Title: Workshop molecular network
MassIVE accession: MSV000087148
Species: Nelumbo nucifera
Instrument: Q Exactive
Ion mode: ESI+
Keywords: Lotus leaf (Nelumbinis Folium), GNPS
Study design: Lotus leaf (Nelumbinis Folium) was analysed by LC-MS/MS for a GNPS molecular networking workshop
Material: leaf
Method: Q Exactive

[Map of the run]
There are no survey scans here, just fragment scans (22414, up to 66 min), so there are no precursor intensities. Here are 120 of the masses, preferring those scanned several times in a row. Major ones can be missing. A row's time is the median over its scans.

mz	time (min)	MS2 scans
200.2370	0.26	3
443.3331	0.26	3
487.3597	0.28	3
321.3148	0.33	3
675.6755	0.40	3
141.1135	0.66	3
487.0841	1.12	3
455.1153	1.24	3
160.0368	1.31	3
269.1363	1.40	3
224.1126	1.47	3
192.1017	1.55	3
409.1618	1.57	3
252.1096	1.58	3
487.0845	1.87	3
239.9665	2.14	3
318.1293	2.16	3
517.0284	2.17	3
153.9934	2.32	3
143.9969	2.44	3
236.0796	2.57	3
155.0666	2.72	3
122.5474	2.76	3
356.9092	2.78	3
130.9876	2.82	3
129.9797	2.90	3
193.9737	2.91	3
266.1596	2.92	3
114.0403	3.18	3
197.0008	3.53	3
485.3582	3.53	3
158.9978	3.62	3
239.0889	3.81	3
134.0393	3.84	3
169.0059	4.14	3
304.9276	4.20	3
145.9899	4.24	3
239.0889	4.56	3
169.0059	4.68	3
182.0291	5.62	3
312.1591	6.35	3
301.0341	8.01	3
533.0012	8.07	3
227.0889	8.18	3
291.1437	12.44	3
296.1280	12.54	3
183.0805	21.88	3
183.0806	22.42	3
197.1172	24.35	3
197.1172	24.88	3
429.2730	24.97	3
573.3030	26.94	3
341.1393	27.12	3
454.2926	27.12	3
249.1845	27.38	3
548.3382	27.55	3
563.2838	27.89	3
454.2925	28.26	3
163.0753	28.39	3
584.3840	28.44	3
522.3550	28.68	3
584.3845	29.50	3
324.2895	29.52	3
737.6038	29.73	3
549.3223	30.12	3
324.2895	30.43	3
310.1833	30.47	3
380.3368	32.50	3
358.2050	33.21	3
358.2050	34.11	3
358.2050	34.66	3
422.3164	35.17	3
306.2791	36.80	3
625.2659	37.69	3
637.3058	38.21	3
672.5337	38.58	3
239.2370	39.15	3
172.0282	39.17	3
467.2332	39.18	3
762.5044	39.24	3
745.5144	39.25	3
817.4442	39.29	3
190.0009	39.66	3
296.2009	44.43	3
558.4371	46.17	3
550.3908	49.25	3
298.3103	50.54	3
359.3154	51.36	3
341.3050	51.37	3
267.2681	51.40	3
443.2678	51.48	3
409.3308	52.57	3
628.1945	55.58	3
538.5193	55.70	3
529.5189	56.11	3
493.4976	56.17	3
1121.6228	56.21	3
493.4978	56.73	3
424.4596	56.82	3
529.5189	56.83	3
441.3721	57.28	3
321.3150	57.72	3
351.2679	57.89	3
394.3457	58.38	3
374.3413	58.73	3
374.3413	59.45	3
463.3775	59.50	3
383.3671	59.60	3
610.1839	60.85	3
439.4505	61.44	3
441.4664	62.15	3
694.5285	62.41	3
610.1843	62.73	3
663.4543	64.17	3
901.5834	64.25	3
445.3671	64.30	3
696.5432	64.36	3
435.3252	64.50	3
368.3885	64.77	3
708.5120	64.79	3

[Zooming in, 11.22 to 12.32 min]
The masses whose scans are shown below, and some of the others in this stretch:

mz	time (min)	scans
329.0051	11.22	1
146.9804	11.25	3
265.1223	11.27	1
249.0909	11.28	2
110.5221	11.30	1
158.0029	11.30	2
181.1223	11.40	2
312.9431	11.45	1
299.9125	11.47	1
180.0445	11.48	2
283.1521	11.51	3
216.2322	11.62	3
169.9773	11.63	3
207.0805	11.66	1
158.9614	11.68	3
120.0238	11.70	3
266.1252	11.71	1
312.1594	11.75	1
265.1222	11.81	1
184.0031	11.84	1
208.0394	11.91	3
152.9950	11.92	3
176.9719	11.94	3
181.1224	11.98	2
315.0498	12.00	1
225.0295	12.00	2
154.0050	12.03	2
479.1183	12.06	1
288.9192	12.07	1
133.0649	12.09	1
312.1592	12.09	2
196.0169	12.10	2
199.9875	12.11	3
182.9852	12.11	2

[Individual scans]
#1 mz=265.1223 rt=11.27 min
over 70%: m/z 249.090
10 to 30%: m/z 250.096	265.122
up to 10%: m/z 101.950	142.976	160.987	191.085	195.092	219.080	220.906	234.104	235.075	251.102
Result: Composition C18H17O2+; not identified further. Possibly formed in the source.
Peak assignments: m/z 219.080 C16H11O+ loss of C2H6O | m/z 249.090 C17H13O2+ loss of CH4 | m/z 265.122 C18H17O2+ precursor

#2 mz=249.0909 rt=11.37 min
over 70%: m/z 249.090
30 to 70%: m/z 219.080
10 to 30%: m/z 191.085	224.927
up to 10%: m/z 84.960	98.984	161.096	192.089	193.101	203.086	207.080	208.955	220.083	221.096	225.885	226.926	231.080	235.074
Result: Composition C17H13O2+; not identified further.
Peak assignments: m/z 191.085 C15H11+ loss of C2H2O2 | m/z 193.101 C15H13+ loss of C2O2 | m/z 203.086 C16H11+ loss of CH2O2 | m/z 219.080 C16H11O+ loss of CH2O | m/z 221.096 C16H13O+ loss of CO | m/z 249.090 C17H13O2+ precursor

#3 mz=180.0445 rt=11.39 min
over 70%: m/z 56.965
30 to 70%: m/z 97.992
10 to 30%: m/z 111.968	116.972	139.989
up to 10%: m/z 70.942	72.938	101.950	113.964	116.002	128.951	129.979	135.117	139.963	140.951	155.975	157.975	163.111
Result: Probably not a sample metabolite as such: calcium adduct ion, CaC6H10N3O+.

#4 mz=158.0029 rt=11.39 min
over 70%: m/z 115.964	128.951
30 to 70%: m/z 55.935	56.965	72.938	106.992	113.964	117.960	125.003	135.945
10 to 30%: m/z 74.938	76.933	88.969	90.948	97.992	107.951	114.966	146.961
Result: Likely inorganic or metal-containing ion.

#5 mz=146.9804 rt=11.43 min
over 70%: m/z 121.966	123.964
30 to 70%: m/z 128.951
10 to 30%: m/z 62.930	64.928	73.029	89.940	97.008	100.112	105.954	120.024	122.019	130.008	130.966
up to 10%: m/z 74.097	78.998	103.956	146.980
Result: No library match. No confident formula.

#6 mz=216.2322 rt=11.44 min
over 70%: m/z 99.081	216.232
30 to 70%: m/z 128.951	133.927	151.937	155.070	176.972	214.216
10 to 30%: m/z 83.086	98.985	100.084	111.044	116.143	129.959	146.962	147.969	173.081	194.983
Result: Best ion formula, uncertain: C13H30NO+. The call may need more than this one scan. Much of the strong signal is not assigned to this ion.

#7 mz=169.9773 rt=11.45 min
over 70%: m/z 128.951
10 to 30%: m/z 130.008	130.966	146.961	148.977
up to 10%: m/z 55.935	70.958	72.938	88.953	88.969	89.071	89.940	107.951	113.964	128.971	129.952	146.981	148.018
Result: Likely inorganic or metal-containing ion.

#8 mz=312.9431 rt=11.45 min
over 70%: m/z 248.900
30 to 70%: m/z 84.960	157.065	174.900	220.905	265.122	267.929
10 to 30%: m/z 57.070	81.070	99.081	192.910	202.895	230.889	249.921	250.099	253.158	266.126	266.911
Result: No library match. No confident formula. Small ions: 99.081 C6H11O+, 81.070 C6H9+.

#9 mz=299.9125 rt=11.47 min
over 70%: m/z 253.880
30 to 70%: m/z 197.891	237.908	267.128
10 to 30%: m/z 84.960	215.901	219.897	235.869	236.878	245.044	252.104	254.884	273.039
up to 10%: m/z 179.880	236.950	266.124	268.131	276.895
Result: Likely inorganic or metal-containing ion.

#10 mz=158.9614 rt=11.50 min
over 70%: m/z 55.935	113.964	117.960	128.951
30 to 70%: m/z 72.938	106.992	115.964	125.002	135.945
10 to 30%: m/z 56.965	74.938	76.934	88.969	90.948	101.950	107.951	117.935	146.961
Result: Likely salt cluster ion.

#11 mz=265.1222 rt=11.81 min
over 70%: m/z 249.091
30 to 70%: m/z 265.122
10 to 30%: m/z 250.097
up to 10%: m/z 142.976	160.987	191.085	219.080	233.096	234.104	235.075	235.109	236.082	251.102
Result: Composition C18H17O2+; not identified further. Possibly formed in the source.
Peak assignments: m/z 219.080 C16H11O+ loss of C2H6O | m/z 249.091 C17H13O2+ loss of CH4 | m/z 265.122 C18H17O2+ precursor

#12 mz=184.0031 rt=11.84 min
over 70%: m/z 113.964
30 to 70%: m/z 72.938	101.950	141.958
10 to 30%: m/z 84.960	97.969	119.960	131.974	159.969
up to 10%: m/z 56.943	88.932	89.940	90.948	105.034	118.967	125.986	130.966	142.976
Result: Likely inorganic or metal-containing ion.

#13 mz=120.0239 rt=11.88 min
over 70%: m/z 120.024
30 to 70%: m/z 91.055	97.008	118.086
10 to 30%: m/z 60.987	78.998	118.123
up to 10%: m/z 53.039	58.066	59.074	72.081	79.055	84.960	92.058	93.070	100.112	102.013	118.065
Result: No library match. No confident formula. Precursor loses H2O to 102.013.

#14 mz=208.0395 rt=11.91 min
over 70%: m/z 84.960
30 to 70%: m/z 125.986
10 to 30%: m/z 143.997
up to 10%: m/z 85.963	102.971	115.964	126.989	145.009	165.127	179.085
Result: Likely inorganic or metal-containing ion.

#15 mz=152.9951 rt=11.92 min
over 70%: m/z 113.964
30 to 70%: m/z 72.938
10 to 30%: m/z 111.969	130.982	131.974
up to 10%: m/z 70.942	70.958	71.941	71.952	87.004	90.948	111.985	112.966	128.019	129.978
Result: Likely inorganic or metal-containing ion.

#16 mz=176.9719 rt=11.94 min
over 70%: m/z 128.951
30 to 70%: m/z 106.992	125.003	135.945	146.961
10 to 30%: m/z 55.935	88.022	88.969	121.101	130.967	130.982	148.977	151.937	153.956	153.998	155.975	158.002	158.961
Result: Likely inorganic or metal-containing ion.

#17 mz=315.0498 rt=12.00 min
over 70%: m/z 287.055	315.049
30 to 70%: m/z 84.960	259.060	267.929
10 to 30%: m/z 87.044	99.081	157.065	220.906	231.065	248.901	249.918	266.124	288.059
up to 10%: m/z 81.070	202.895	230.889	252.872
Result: Likely formula C16H10O7 ([M+H]+, ion C16H11O7+).

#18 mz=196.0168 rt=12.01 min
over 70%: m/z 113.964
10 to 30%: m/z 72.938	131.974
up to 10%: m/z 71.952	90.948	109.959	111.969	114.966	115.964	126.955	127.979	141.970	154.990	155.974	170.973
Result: Likely inorganic or metal-containing ion.

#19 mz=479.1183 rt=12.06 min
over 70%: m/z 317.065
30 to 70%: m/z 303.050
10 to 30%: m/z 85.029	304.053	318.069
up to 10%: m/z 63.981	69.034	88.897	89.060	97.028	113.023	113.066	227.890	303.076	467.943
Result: Composition C22H23O12+; not identified further. Class: Flavonoids.
Peak assignments: m/z 69.034 C4H5O+ | m/z 85.029 C4H5O2+ | m/z 113.023 C5H5O3+ | m/z 303.050 C15H11O7+ loss of C7H12O5 | m/z 317.065 C16H13O7+ loss of C6H10O5

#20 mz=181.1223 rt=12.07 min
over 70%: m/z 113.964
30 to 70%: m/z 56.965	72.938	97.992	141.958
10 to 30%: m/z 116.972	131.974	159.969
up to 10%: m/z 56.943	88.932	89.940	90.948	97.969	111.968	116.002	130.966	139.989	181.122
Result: Likely inorganic or metal-containing ion.

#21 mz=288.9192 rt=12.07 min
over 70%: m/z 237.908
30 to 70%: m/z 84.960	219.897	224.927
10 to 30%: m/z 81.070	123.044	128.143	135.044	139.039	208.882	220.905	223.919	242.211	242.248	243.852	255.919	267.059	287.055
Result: Likely inorganic or metal-containing ion.

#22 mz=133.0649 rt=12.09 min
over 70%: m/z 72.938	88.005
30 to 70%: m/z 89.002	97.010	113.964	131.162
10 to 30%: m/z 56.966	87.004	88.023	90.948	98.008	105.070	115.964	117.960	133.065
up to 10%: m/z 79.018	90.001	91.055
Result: Best ion formula, uncertain: C9H9O+. The call may need more than this one scan. Much of the strong signal is not assigned to this ion.

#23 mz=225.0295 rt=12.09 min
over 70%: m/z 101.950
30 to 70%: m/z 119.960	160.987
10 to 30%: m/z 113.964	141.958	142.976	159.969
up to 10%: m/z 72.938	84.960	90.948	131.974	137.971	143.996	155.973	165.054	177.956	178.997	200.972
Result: Likely inorganic or metal-containing ion.

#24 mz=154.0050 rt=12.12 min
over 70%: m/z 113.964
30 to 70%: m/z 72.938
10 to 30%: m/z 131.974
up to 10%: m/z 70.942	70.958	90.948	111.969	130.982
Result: Likely inorganic or metal-containing ion.

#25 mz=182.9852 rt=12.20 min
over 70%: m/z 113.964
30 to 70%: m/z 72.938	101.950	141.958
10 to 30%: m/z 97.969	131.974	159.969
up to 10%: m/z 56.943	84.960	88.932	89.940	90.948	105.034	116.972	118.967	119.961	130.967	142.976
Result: Likely inorganic or metal-containing ion.

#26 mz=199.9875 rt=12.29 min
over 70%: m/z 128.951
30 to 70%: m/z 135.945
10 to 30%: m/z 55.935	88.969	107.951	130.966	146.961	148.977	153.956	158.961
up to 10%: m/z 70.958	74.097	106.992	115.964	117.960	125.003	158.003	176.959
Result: Likely inorganic or metal-containing ion.

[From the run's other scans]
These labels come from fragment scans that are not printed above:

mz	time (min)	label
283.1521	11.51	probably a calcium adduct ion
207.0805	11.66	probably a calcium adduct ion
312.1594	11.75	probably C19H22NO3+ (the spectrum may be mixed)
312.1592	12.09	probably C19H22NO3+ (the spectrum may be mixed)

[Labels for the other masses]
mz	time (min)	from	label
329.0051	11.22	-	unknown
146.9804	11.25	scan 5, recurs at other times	unknown (perhaps background, or a peak's tail)
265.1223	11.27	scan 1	C18H17O2+
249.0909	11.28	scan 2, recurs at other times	C17H13O2+ (perhaps background, or a peak's tail)
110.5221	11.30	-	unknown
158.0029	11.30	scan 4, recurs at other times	probably an inorganic or metal-containing ion (perhaps background, or a peak's tail)
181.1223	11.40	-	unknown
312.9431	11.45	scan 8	unknown
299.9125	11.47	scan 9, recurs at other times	probably an inorganic or metal-containing ion (perhaps background, or a peak's tail)
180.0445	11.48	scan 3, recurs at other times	probably a calcium adduct ion (perhaps background, or a peak's tail)
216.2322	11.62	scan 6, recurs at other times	tentatively C13H30NO+ (the spectrum may be mixed) (perhaps background, or a peak's tail)
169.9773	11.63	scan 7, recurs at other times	probably an inorganic or metal-containing ion (perhaps background, or a peak's tail)
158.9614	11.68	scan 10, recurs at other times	probably a salt cluster ion (perhaps background, or a peak's tail)
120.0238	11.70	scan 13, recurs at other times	unknown (perhaps background, or a peak's tail)
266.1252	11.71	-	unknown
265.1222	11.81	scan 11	C18H17O2+
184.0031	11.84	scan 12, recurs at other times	probably an inorganic or metal-containing ion (perhaps background, or a peak's tail)
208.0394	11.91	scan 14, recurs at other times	probably an inorganic or metal-containing ion (perhaps background, or a peak's tail)
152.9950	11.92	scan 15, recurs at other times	probably an inorganic or metal-containing ion (perhaps background, or a peak's tail)
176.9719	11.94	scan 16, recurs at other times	probably an inorganic or metal-containing ion (perhaps background, or a peak's tail)
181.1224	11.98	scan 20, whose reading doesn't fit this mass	unknown
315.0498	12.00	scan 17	probably C16H10O7 [M+H]+
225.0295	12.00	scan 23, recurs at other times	probably an inorganic or metal-containing ion (perhaps background, or a peak's tail)
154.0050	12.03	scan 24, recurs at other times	probably an inorganic or metal-containing ion (perhaps background, or a peak's tail)
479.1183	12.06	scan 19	C22H23O12+
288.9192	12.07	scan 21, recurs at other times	probably an inorganic or metal-containing ion (perhaps background, or a peak's tail)
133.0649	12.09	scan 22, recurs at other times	tentatively C9H9O+ (the spectrum may be mixed) (perhaps background, or a peak's tail)
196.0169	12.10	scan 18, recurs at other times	probably an inorganic or metal-containing ion (perhaps background, or a peak's tail)
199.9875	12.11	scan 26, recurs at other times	probably an inorganic or metal-containing ion (perhaps background, or a peak's tail)
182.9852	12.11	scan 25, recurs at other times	probably an inorganic or metal-containing ion (perhaps background, or a peak's tail)